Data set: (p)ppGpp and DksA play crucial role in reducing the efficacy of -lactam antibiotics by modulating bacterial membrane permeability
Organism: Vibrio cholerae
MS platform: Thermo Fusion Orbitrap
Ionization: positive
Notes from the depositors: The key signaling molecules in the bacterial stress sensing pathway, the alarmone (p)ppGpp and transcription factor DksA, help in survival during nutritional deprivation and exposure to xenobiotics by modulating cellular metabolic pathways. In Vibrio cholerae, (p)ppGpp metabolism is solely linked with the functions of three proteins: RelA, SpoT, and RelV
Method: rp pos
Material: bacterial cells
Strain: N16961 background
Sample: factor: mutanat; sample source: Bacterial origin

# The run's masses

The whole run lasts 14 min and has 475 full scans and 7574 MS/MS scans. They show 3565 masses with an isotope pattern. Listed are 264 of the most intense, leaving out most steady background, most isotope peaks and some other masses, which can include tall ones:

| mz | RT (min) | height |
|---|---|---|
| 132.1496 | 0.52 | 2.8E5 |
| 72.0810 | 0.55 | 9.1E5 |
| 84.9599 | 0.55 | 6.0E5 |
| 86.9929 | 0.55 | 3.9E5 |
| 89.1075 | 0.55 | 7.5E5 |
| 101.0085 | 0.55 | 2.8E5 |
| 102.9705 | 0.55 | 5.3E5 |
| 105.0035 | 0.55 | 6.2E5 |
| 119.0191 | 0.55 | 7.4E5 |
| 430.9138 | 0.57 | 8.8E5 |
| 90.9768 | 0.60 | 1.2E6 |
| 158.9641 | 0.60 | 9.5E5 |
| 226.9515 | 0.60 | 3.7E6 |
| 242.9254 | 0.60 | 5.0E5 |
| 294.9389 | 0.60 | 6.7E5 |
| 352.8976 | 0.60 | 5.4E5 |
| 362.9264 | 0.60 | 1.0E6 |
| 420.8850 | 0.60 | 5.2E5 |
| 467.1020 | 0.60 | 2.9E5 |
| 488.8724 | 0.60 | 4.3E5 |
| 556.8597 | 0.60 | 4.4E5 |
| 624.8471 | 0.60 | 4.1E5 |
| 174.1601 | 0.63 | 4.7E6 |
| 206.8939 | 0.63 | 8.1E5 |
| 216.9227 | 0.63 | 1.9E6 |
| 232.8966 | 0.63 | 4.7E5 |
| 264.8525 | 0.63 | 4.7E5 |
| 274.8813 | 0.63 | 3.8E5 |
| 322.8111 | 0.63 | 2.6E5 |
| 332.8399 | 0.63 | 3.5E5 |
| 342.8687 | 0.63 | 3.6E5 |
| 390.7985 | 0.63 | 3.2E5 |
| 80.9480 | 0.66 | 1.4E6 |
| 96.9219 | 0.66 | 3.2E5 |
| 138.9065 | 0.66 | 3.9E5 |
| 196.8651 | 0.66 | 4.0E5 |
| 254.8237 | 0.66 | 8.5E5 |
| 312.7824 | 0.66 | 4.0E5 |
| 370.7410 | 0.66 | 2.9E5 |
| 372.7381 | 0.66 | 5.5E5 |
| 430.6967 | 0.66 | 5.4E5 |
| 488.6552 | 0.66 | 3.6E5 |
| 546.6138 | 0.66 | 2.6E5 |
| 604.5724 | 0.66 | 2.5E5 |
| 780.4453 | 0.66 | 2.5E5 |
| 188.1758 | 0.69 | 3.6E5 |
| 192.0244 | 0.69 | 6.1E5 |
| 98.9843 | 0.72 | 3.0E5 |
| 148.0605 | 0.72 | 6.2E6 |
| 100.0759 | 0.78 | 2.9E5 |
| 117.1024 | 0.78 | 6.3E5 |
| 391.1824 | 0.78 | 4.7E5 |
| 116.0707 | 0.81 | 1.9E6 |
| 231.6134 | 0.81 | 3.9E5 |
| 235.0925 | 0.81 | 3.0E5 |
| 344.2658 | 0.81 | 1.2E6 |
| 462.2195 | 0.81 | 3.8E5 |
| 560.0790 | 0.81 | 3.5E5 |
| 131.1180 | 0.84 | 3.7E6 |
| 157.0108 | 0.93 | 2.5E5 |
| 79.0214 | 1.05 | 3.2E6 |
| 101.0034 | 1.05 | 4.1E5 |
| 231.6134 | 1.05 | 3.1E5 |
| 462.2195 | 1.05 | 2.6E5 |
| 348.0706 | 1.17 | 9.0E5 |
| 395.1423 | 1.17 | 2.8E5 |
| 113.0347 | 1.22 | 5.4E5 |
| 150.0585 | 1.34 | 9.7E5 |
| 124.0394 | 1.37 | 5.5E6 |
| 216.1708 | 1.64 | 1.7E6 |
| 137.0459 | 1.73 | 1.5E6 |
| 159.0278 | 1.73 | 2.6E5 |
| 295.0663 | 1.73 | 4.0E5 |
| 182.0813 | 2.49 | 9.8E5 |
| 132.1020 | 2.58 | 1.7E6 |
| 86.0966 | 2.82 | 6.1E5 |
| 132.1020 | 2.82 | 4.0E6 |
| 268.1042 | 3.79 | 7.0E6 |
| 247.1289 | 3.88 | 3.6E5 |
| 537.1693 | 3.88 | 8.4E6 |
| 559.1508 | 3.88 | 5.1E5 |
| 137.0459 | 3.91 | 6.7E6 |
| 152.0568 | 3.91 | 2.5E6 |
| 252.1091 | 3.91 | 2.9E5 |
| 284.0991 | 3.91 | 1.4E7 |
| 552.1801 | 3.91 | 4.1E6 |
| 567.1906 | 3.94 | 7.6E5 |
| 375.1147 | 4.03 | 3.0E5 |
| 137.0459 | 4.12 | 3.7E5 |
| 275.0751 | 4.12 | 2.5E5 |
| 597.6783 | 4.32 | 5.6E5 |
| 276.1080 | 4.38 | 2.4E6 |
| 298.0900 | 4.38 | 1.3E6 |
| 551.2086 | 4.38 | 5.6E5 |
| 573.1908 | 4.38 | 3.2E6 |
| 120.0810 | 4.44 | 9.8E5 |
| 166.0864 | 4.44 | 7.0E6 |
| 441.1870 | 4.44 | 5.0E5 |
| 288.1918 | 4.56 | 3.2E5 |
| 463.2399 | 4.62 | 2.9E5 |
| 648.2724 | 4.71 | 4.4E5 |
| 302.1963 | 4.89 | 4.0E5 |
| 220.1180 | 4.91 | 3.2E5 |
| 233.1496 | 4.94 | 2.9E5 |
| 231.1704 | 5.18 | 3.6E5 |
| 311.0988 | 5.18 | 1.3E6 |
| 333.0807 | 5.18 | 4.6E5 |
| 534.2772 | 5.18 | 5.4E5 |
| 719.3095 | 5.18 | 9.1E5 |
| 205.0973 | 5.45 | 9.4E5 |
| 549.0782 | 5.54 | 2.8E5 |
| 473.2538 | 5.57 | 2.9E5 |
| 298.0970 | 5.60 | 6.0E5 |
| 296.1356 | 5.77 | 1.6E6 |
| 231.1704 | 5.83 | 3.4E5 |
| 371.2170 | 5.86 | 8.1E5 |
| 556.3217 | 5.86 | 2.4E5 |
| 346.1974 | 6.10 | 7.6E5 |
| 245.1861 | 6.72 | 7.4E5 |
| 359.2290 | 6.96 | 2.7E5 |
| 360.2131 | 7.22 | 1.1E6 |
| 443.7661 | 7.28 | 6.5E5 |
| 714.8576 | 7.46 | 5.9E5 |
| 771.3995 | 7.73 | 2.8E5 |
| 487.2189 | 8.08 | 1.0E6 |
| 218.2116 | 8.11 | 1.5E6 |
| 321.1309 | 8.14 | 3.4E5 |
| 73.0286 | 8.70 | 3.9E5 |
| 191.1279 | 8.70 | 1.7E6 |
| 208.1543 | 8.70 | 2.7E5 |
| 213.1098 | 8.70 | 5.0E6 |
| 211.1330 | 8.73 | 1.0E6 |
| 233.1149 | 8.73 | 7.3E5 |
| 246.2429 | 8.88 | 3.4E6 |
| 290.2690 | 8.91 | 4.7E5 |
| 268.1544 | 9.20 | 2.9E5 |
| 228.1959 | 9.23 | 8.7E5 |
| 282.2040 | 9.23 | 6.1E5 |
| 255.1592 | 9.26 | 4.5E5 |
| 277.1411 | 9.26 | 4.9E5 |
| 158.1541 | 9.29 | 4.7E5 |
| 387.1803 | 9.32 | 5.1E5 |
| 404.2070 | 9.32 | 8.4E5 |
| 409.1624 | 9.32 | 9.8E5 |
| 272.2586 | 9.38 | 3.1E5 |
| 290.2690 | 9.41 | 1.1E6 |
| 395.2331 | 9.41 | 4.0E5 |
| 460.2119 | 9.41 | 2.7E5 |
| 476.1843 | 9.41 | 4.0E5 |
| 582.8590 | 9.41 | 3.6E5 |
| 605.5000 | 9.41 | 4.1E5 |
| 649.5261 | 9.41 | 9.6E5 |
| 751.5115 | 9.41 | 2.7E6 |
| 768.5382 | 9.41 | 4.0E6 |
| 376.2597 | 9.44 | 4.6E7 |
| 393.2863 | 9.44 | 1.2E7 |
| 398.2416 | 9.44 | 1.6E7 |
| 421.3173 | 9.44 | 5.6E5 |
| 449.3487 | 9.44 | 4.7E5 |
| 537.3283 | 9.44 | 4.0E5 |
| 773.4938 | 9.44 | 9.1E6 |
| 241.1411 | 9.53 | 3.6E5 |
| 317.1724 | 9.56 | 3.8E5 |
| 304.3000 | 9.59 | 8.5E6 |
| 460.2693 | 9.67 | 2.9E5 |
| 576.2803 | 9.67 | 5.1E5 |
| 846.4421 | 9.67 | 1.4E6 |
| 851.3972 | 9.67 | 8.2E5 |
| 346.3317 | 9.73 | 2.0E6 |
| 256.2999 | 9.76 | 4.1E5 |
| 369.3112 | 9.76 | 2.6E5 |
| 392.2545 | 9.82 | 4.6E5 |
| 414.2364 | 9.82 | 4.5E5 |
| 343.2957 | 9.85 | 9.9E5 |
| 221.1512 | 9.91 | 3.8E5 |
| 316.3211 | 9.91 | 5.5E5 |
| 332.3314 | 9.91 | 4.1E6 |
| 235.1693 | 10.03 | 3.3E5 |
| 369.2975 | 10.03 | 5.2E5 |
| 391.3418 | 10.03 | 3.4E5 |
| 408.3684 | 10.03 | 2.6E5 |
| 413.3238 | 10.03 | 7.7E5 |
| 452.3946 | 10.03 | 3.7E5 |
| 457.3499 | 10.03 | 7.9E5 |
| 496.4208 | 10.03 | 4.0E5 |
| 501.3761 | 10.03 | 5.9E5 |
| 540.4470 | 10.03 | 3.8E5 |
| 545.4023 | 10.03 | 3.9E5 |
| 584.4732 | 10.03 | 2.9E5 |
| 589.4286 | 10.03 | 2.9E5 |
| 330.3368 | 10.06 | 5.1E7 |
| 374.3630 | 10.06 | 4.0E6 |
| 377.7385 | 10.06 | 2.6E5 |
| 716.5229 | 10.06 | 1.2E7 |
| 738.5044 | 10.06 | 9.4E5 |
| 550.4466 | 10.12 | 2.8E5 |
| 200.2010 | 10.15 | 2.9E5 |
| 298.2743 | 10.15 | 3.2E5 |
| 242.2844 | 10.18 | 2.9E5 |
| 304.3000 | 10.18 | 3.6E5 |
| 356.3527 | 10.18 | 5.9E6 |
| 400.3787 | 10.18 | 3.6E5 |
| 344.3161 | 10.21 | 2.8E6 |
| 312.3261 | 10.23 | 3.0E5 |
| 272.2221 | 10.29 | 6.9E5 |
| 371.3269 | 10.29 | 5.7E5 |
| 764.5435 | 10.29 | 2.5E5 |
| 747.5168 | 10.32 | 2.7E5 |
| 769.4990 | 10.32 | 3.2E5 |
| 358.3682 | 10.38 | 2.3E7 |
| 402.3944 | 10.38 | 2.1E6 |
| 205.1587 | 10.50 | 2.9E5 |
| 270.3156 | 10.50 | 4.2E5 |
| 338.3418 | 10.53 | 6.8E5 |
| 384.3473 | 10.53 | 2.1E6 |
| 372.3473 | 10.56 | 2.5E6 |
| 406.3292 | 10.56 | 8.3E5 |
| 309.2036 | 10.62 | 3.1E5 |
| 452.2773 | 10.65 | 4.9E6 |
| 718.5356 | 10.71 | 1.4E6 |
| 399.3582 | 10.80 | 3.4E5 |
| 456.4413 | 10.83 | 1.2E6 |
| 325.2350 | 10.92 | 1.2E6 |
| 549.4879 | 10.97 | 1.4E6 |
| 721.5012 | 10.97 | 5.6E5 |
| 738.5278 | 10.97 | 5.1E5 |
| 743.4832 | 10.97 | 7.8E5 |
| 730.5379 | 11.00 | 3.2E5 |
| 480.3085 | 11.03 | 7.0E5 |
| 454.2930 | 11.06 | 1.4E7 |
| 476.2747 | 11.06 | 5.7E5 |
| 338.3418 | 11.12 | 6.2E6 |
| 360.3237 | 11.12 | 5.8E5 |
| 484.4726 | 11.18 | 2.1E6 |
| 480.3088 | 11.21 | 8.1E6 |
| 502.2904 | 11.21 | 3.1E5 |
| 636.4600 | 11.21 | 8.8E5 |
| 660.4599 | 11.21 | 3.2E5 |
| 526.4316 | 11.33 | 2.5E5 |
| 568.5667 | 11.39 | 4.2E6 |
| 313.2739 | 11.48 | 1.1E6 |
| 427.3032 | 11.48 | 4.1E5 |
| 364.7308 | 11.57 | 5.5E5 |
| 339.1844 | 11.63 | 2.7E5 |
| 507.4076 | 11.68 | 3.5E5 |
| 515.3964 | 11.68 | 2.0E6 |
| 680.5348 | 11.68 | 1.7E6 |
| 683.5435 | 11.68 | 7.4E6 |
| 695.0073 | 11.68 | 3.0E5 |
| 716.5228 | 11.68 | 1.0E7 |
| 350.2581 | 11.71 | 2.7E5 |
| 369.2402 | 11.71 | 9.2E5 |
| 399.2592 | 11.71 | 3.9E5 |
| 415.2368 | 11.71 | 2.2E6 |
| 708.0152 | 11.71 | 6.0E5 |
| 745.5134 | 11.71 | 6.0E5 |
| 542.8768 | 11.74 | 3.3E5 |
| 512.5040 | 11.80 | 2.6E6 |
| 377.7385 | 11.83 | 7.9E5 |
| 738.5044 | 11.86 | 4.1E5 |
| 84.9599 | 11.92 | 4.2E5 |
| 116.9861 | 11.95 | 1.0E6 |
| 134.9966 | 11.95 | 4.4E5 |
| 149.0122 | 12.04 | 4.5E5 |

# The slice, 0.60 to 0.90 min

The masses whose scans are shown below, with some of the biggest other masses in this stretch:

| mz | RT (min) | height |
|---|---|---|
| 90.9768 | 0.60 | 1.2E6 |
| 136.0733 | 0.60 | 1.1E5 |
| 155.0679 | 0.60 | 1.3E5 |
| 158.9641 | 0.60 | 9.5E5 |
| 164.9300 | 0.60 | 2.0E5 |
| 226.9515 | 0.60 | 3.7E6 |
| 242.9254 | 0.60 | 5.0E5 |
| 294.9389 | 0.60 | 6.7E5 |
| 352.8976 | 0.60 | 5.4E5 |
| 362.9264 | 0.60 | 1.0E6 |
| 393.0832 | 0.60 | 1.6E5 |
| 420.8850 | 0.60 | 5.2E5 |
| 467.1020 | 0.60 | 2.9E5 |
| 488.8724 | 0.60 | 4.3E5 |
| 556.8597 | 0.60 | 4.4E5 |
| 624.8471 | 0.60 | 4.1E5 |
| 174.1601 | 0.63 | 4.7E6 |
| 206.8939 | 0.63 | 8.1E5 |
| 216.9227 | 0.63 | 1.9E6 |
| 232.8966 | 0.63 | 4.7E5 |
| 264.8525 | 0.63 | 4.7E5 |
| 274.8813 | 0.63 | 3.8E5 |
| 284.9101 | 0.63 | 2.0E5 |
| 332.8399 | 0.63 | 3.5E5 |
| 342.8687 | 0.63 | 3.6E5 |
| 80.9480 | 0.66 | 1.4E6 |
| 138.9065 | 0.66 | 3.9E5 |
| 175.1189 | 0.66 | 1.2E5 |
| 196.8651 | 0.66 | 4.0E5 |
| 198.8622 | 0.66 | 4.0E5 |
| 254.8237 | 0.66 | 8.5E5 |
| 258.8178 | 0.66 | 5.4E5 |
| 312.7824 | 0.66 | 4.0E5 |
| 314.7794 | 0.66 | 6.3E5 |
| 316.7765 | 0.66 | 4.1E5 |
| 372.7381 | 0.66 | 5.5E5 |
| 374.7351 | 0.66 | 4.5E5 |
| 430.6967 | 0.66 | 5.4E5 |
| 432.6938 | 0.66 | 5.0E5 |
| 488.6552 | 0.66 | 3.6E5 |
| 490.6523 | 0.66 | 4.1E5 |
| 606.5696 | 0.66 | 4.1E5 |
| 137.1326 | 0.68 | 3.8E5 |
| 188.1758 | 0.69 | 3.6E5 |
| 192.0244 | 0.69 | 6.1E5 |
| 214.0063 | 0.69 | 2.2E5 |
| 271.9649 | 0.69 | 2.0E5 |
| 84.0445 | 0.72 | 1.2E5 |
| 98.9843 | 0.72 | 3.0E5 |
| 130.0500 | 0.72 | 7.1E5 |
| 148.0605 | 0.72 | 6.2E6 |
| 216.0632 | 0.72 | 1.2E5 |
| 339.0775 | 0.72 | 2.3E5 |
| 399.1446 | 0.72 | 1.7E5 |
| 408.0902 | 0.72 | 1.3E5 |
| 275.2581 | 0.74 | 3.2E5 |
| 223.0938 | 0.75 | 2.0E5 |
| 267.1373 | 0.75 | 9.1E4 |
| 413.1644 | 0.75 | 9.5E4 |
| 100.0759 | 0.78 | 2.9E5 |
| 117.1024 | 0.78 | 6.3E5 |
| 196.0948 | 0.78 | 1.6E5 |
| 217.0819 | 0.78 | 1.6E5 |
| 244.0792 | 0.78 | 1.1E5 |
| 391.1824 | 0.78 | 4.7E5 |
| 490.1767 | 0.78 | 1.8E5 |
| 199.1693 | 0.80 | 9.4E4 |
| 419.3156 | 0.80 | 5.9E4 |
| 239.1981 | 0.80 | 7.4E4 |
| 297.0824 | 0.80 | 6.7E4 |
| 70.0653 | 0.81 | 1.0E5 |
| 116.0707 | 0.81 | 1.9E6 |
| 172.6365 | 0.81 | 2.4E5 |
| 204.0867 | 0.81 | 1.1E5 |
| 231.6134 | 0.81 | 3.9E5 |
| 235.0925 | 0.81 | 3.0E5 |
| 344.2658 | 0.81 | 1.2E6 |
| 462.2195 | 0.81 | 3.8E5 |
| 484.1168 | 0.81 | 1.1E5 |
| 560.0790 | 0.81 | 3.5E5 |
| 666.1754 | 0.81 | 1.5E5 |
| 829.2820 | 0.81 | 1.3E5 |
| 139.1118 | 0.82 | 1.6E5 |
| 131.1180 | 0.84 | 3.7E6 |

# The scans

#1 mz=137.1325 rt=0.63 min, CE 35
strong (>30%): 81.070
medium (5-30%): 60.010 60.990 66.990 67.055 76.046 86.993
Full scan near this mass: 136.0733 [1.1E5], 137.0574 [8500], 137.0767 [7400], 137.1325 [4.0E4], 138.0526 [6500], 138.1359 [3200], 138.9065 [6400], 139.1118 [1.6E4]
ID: The ion is C10H17+. Estimated probability 1.00.
Annotated peaks:
  67.055 C5H7+ loss of C5H10
  81.070 C6H9+ loss of C4H8

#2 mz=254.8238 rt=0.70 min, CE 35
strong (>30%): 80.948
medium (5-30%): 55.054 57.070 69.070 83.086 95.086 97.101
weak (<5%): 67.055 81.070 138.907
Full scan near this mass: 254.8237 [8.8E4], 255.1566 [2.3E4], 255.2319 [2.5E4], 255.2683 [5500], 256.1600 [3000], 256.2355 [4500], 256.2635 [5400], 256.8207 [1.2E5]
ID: Likely salt cluster ion: Cl4Na5+. Estimated probability 0.97.

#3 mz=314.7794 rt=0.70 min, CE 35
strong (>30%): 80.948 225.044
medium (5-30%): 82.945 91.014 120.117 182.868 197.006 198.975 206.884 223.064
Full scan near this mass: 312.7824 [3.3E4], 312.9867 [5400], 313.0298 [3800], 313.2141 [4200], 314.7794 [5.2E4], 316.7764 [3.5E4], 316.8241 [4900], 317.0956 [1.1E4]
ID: Likely siloxane background ion. Estimated probability 0.95.

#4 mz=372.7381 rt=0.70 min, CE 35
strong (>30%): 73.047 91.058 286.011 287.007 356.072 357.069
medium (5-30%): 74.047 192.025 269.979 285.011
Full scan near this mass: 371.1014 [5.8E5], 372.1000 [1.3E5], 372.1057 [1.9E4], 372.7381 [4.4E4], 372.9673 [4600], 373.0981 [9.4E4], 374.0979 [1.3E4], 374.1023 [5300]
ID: Likely inorganic or metal-containing ion. This scan alone may not settle the call. Estimated probability 0.78. The spectrum may be mixed.

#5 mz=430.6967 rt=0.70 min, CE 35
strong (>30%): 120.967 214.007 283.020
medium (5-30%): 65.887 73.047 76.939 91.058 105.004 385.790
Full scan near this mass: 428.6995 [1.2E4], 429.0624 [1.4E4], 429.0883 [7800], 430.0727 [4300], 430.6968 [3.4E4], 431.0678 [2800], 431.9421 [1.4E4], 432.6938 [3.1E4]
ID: Likely inorganic or metal-containing ion. This scan alone may not settle the call. Estimated probability 0.78.

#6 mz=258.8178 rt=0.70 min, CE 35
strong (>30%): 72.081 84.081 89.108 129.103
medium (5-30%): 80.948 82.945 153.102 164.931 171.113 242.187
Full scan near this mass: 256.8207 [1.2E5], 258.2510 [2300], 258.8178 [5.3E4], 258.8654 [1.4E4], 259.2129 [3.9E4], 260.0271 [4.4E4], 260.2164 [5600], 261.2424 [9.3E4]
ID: Likely inorganic or metal-containing ion. This scan alone may not settle the call. Estimated probability 0.78. The spectrum may be mixed.

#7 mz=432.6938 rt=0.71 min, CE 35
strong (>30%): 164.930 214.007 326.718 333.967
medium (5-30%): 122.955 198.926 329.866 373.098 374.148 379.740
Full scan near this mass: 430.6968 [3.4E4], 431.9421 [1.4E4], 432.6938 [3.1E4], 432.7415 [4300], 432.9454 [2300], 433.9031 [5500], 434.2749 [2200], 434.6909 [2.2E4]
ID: Likely inorganic or metal-containing ion. Estimated probability 0.65.

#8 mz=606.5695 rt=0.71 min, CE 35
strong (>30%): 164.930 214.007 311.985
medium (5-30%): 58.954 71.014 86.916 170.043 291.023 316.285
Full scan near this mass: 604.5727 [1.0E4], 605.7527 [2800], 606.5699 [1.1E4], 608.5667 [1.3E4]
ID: Likely inorganic or metal-containing ion. Estimated probability 0.80.

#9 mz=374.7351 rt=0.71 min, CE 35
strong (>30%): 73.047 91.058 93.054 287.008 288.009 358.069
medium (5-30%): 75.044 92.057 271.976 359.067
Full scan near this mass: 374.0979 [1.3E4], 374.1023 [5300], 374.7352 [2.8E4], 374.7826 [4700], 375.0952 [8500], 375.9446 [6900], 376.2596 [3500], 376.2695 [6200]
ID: Likely inorganic or metal-containing ion. This scan alone may not settle the call. Estimated probability 0.78. The spectrum may be mixed.

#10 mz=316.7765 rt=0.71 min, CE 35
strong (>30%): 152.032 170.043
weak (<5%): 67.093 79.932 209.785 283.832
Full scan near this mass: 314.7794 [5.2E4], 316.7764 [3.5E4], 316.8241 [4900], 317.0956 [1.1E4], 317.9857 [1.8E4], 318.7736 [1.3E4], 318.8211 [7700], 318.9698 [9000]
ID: Likely inorganic or metal-containing ion. This scan alone may not settle the call. Estimated probability 0.78.

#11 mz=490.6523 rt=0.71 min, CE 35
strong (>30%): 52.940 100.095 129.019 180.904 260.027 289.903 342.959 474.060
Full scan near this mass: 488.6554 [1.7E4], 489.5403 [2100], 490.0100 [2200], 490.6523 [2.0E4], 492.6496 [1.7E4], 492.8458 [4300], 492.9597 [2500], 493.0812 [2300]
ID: Likely inorganic or metal-containing ion. This scan alone may not settle the call. Estimated probability 0.78.

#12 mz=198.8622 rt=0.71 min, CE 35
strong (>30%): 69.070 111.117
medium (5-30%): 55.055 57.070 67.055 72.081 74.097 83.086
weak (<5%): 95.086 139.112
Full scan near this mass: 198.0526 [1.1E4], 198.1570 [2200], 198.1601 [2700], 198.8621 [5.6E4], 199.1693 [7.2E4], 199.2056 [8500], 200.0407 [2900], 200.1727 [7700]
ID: Unassigned. The spectrum may be mixed.

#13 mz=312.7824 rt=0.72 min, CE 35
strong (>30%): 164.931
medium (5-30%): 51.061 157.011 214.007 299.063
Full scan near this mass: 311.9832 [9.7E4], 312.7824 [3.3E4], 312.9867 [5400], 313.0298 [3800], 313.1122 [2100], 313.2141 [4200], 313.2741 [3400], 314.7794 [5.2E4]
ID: Likely inorganic or metal-containing ion. This scan alone may not settle the call. Estimated probability 0.78.

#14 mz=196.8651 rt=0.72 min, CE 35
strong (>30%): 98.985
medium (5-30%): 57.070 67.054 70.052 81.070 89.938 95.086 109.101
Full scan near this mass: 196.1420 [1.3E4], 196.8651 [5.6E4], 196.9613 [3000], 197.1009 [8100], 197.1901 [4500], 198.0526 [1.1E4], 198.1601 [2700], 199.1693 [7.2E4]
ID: Not annotated.

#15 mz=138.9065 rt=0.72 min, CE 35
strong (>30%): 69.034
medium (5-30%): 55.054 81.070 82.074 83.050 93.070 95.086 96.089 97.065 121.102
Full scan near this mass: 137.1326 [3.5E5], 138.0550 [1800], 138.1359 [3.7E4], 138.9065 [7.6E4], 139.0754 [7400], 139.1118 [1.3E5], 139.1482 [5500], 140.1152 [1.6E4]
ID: Not annotated. The spectrum may be mixed.

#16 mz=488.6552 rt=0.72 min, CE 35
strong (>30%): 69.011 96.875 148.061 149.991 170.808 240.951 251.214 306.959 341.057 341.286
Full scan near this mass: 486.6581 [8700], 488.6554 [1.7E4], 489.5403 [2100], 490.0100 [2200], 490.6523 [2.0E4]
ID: Likely inorganic or metal-containing ion. This scan alone may not settle the call. Estimated probability 0.78.

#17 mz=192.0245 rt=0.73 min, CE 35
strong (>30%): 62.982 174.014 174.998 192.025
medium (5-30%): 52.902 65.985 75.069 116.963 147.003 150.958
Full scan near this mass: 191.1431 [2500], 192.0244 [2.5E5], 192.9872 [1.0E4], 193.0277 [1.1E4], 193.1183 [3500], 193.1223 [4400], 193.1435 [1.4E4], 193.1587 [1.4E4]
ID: Mass differences fit NH3 to 174.998, H2O to 174.014, CH3NO to 147.003, C5H7NO3 to 62.982.

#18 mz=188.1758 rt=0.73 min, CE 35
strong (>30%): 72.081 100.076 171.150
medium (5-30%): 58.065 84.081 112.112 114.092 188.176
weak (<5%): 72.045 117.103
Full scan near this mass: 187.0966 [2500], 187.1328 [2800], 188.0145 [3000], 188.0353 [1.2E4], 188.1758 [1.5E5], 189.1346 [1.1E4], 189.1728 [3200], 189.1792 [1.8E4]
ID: Putatively N1-Acetylspermidine (C9H21N3O, [M+H]+): CC(=O)NCCCNCCCCN. (Organic acids and derivatives / Carboximidic acids and derivatives).
Annotated peaks:
  58.065 C3H8N+ loss of C6H14N2O
  72.045 C3H6NO+ loss of C6H16N2
  72.081 C4H10N+ (*CCCCN)
  84.081 C5H10N+ loss of C4H12N2O
  100.076 C5H10NO+ (*CCCNC(C)=O)
  112.112 C7H14N+ loss of C2H8N2O
  114.092 C6H12NO+ loss of C3H10N2
  117.103 C5H13N2O+ (*NCCCNC(C)=O)
  171.150 C9H19N2O+ loss of NH3
  188.176 C9H22N3O+ (precursor)

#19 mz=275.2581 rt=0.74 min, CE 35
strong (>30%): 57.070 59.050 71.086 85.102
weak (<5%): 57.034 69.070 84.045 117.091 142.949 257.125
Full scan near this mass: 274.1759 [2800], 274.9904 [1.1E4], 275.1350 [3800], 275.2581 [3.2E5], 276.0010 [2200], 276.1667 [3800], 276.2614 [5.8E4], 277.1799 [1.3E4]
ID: Likely formula C16H34O3 ([M+H]+, ion C16H35O3+). Estimated probability 0.98.
Annotated peaks:
  57.070 C4H9+
  59.050 C3H7O+
  71.086 C5H11+
  85.102 C6H13+ loss of C10H22O3
Structure candidates for C16H34O3 [M+H]+, most likely first:
  1-(1-decoxypropan-2-yloxy)propan-2-ol, CCCCCCCCCCOCC(C)OCC(C)O, p=0.11
  CC(C)CCCC(C)CCOCC(C)OCC(C)O (in silico), p=0.08
  other, p=0.81

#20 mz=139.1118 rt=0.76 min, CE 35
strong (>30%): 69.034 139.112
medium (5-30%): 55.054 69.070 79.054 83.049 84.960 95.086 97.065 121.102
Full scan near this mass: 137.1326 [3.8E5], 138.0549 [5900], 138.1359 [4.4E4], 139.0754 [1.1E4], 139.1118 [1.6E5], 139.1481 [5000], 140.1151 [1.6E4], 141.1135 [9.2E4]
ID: [M+H]+ of C9H14O. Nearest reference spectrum Isophorone, CC1=CC(=O)CC(C)(C)C1; the fit is partial, so an isomer is as likely. Belongs to Organic oxygen compounds / Organooxygen compounds.
Annotated peaks:
  55.054 C4H7+ loss of C5H8O
  69.034 C4H5O+ loss of C5H10
  79.054 C6H7+ loss of C3H8O
  83.049 C5H7O+ loss of C4H8
  95.086 C7H11+ loss of C2H4O
  97.065 C6H9O+ loss of C3H6
  121.102 C9H13+ loss of H2O
  139.112 C9H15O+ (precursor)

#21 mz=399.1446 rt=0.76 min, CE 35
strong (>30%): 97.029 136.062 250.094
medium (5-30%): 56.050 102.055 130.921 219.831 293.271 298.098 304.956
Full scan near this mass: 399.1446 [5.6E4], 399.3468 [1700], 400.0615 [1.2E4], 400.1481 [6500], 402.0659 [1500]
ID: S-adenosyl-L-methionine, C15H22N6O5S, [M+H]+, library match (level 2). SMILES C[S+](CCC(N)C(=O)[O-])CC1OC(n2cnc3c(N)ncnc32)C(O)C1O. Class: Nucleosides, nucleotides, and analogues / 5-deoxyribonucleosides.
Annotated peaks:
  97.029 C5H5O2+
  102.055 C4H8NO2+
  136.062 C5H6N5+ protonated adenine
  250.094 C10H12N5O3+ (*CC1OC(n2cnc3c(N)ncnc32)C(O)C1O)
  298.098 C11H16N5O3S+ loss of C4H7NO2

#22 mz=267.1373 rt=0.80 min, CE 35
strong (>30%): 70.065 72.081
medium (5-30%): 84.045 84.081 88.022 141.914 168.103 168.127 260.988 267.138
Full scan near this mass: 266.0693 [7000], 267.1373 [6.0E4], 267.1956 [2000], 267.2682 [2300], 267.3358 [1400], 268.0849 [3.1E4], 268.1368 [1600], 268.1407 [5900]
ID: Candidate ion formulas, none certain: C10H23N2O4S+ 0.89. If right, neutral C10H22N2O4S, [M+H]+. If C10H23N2O4S+: fragments: 168.103 C9H14NO2+, 88.022 C3H6NS+, 84.081 C5H10N+, 84.045 C4H6NO+, 72.081 C4H10N+, 70.065 C4H8N+.

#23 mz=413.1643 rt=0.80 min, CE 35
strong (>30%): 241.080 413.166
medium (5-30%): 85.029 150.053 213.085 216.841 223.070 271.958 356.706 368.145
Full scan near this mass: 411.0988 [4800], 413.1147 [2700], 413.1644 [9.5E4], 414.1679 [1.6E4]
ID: Likely formula C15H26N4O8 ([M+Na]+, ion C15H26N4NaO8+). This scan alone may not settle the call. Estimated probability 0.93.
Annotated peaks:
  85.029 C4H5O2+
  150.053 C6H9NNaO2+
  213.085 C7H14N2NaO4+
  223.070 C8H12N2NaO4+ loss of C7H14N2O4
  241.080 C8H14N2NaO5+ loss of C7H12N2O3
  368.145 C14H23N3NaO7+ loss of CH3NO
  413.166 C15H26N4NaO8+ (precursor)
Structure candidates for C15H26N4O8 [M+Na]+, most likely first:
  alanyl-gamma-glutamyl-meso-diaminopimelic acid, CC(N)C(=O)NC(CCC(=O)NC(CCCC(N)C(=O)O)C(=O)O)C(=O)O, p=0.48
  CC(N)C(=O)NC(CCC(=O)O)C(=O)NC(CCCC(N)C(=O)O)C(=O)O, p=0.09
  other, p=0.43

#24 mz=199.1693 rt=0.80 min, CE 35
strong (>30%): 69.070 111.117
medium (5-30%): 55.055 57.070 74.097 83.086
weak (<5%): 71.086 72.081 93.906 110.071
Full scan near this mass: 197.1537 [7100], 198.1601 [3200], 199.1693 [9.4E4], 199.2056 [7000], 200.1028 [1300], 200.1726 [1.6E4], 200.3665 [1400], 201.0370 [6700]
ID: Likely formula C12H22O2 ([M+H]+, ion C12H23O2+). Estimated probability 0.87.
Annotated peaks:
  55.055 C4H7+ loss of C8H16O2
  57.070 C4H9+ loss of C8H14O2
  69.070 C5H9+ loss of C7H14O2
  71.086 C5H11+ loss of C7H12O2
  83.086 C6H11+ loss of C6H12O2
  111.117 C8H15+ loss of C4H8O2

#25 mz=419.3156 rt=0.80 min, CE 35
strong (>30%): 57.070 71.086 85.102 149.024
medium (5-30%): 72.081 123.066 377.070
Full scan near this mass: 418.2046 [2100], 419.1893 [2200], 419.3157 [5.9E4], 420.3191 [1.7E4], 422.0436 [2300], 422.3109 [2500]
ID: Best formula C26H42O4 as [M+H]+; not identified further.
Annotated peaks:
  57.070 C4H9+
  71.086 C5H11+
  85.102 C6H13+
  123.066 C4H11O4+
  149.024 C8H5O3+

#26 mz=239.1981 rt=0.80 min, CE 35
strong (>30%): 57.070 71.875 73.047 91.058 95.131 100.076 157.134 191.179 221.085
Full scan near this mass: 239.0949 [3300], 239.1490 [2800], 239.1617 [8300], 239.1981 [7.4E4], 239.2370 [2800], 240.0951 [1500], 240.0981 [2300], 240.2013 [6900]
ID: Likely siloxane background ion. This scan alone may not settle the call. Estimated probability 0.93.

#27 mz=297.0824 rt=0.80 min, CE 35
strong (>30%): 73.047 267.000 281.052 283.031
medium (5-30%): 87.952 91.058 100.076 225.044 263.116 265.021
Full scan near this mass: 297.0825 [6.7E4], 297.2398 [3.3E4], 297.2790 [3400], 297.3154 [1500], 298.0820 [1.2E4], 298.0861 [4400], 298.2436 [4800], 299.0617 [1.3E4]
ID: By mass alone: 100.076 C5H10NO+.

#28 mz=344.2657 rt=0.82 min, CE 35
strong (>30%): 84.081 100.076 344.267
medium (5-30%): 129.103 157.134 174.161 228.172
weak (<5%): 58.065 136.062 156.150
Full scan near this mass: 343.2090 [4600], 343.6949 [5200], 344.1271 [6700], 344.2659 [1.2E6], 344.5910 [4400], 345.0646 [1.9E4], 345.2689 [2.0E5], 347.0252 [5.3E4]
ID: Formula only (level 4): C16H33N5O3, [M+H]+.
Annotated peaks:
  58.065 C3H8N+
  84.081 C5H10N+
  100.076 C5H10NO+
  129.103 C6H13N2O+
  136.062 C5H6N5+
  156.150 C8H18N3+ loss of C8H16N2O3
  157.134 C8H17N2O+ loss of C8H17N3O2
  174.161 C8H20N3O+ loss of C8H14N2O2
  228.172 C11H22N3O2+ loss of C5H12N2O
  344.267 C16H34N5O3+ (precursor)

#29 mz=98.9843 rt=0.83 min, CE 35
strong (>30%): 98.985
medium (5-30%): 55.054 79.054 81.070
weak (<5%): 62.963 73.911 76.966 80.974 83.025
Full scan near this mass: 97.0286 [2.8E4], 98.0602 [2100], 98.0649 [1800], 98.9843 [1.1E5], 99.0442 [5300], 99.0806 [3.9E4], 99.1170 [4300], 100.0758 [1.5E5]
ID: Mass differences fit H2O to 80.974, 2 H2O to 62.963.

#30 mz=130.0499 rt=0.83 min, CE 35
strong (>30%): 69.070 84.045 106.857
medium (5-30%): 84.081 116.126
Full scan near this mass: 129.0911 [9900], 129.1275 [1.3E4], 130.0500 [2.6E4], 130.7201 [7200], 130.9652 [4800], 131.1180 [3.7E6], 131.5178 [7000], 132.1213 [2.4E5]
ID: The ion is C5H8NO3+. Possibly formed in the source. Much of the strong signal is not assigned to this ion.

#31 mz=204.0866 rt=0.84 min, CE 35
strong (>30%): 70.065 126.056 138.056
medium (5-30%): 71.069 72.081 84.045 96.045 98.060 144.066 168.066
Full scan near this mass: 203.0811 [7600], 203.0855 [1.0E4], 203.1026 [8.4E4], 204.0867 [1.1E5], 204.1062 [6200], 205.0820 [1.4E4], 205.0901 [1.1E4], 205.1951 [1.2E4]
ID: The ion is C8H14NO5+. Estimated probability 1.00. Likely class: Organooxygen compounds.
Annotated peaks:
  70.065 C4H8N+ loss of C4H6O5
  72.081 C4H10N+ loss of C4H4O5
  84.045 C4H6NO+ loss of C4H8O4
  96.045 C5H6NO+ loss of C3H8O4
  98.060 C5H8NO+ loss of C3H6O4
  126.056 C6H8NO2+ loss of C2H6O3
  138.056 C7H8NO2+
  144.066 C6H10NO3+ loss of C2H4O2
  168.066 C8H10NO3+ loss of 2 H2O

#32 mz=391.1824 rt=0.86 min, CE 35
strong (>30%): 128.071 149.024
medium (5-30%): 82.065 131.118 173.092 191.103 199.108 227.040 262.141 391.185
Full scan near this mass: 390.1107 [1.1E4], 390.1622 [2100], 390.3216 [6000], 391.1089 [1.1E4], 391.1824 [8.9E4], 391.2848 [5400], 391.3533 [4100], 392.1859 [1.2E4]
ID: Likely formula C15H26N4O8 ([M+H]+, ion C15H27N4O8+). Estimated probability 0.95. Likely class: Carboxylic acids and derivatives.
Annotated peaks:
  82.065 C5H8N+
  128.071 C6H10NO2+
  131.118 C6H15N2O+
  149.024 C8H5O3+
  173.092 C7H13N2O3+
  191.103 C7H15N2O4+
  199.108 C9H15N2O3+ loss of C6H12N2O5
  262.141 C10H20N3O5+ loss of C5H7NO3
  391.185 C15H27N4O8+ (precursor)
Structure candidates for C15H26N4O8 [M+H]+, most likely first:
  alanyl-gamma-glutamyl-meso-diaminopimelic acid, CC(N)C(=O)NC(CCC(=O)NC(CCCC(N)C(=O)O)C(=O)O)C(=O)O, p=0.48
  CC(NC(=O)C(CCCC(N)C(=O)O)NC(=O)CCC(N)C(=O)O)C(=O)O, p=0.07
  other, p=0.45

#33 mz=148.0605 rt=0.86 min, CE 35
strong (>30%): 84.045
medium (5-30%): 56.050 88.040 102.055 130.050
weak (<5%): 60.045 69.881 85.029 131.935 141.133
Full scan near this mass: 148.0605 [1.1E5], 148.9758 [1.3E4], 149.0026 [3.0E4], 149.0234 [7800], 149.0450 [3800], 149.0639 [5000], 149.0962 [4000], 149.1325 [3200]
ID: glutamic acid, C5H9NO4, [M+H]+, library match (level 2). SMILES NC(CCC(=O)O)C(=O)O. (Carboxylic acids and derivatives).
Annotated peaks:
  56.050 C3H6N+ loss of C2H4O4
  84.045 C4H6NO+ loss of CH2O2 + H2O
  85.029 C4H5O2+ loss of CH5NO2
  102.055 C4H8NO2+ loss of CH2O2
  130.050 C5H8NO3+ loss of H2O

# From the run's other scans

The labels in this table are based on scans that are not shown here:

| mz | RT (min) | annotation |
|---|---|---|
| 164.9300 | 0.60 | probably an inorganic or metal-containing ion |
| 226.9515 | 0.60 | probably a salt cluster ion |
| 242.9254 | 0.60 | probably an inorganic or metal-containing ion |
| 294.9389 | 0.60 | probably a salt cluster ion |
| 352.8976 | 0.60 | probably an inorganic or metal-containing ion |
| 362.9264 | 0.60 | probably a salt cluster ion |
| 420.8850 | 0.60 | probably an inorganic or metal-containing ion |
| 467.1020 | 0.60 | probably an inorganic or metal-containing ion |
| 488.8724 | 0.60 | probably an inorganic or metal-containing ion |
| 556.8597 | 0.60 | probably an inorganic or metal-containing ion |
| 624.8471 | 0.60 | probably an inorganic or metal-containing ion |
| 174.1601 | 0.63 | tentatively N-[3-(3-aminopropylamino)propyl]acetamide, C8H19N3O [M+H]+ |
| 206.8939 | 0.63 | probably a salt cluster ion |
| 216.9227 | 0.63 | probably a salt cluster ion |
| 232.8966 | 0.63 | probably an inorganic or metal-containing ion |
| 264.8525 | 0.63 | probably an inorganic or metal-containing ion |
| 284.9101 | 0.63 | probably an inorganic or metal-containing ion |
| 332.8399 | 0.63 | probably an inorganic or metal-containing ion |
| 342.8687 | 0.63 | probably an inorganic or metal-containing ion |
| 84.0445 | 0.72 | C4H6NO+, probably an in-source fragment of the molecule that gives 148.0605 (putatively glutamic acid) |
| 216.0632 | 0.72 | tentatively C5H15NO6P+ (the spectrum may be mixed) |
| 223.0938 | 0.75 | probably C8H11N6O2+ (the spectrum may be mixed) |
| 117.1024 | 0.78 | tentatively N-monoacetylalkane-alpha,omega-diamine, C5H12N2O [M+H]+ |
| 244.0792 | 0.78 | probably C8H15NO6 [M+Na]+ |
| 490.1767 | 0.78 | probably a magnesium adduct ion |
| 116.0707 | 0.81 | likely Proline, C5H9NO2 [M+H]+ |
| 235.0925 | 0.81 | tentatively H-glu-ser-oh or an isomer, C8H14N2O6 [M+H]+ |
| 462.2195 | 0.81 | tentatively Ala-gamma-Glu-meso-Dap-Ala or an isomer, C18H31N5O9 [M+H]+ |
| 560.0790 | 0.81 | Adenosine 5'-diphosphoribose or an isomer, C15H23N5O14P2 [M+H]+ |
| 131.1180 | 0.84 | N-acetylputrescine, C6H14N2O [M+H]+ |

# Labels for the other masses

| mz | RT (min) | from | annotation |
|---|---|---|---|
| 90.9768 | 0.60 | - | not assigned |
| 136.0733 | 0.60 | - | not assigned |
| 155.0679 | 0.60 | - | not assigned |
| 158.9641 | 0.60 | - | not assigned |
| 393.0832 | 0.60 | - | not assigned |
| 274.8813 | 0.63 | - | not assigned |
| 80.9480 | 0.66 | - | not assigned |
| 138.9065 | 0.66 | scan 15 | not assigned |
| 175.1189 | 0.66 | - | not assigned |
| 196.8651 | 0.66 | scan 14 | not assigned |
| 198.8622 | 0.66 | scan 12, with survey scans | probably an isotope peak of 196.8651 |
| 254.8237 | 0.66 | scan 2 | probably a salt cluster ion |
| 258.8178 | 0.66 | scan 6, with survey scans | probably an isotope peak of 256.8208 |
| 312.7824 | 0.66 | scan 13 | probably an inorganic or metal-containing ion |
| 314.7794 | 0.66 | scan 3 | probably a siloxane background ion |
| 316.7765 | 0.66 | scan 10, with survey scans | probably an isotope peak of 314.7794 |
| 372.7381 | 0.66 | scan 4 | probably an inorganic or metal-containing ion |
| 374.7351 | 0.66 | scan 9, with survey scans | probably an isotope peak of 372.7381 |
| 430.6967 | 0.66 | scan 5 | probably an inorganic or metal-containing ion |
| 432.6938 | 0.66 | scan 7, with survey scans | probably an isotope peak of 430.6967 |
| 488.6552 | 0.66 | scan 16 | probably an inorganic or metal-containing ion |
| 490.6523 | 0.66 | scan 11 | probably an inorganic or metal-containing ion |
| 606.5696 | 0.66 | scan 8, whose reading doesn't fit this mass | not assigned |
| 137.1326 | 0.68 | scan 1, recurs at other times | C10H17+ (perhaps background, or a peak's tail) |
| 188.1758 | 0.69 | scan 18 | putatively N1-Acetylspermidine, C9H21N3O [M+H]+ |
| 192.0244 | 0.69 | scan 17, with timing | probably [M+2Na-H]+ of the molecule that gives 148.0605 (putatively glutamic acid) |
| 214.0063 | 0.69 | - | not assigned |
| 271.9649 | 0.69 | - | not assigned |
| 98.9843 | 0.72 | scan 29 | not assigned |
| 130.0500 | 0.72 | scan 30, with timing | C5H8NO3+, probably an in-source fragment of the molecule that gives 148.0605 (putatively glutamic acid) |
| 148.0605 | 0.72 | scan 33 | putatively glutamic acid, C5H9NO4 [M+H]+ |
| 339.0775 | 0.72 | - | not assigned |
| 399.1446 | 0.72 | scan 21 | putatively S-adenosyl-L-methionine, C15H22N6O5S [M+H]+ |
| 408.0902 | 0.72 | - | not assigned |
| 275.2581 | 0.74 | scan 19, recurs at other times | probably C16H34O3 [M+H]+ (perhaps background, or a peak's tail) |
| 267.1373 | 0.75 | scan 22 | not assigned |
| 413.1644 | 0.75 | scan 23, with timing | probably [M+Na]+ of the molecule that gives 391.1824 (C15H26N4O8) |
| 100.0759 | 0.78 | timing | probably [M+H-NH3]+ of the molecule that gives 117.1024 (tentatively N-monoacetylalkane-alpha,omega-diamine) |
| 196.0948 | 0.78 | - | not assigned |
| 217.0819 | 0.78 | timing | probably [M+H-H2O]+ of the molecule that gives 235.0925 (tentatively H-glu-ser-oh or an isomer) |
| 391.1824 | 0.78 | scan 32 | probably C15H26N4O8 [M+H]+ |
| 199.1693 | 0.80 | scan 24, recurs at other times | probably C12H22O2 [M+H]+ (perhaps background, or a peak's tail) |
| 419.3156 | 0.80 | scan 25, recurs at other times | probably C26H42O4 [M+H]+ (perhaps background, or a peak's tail) |
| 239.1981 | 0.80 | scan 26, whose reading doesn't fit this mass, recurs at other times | not assigned (perhaps background, or a peak's tail) |
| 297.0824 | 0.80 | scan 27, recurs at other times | not assigned (perhaps background, or a peak's tail) |
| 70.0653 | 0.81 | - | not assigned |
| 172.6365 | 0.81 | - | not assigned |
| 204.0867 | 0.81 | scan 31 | C8H14NO5+ |
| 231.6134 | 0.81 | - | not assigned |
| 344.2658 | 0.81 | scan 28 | probably C16H33N5O3 [M+H]+ |
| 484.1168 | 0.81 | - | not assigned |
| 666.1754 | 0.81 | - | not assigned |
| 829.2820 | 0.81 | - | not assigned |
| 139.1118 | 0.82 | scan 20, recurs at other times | tentatively Isophorone or an isomer, C9H14O [M+H]+ (perhaps background, or a peak's tail) |

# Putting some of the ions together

- At 0.72 min, 4 masses probably come from one molecule, putatively glutamic acid (C5H9NO4): 148.0605 [M+H]+, 192.0244 [M+2Na-H]+, 84.0445 fragment and 130.0500 fragment.
- At 0.78 min, 2 masses probably come from one molecule, tentatively N-monoacetylalkane-alpha,omega-diamine (C5H12N2O): 117.1024 [M+H]+ and 100.0759 [M+H-NH3]+.
- At 0.78 min, 2 masses probably come from one molecule, C15H26N4O8: 391.1824 [M+H]+ and 413.1644 [M+Na]+.
- At 0.81 min, 2 masses probably come from one molecule, tentatively H-glu-ser-oh or an isomer (C8H14N2O6): 235.0925 [M+H]+ and 217.0819 [M+H-H2O]+.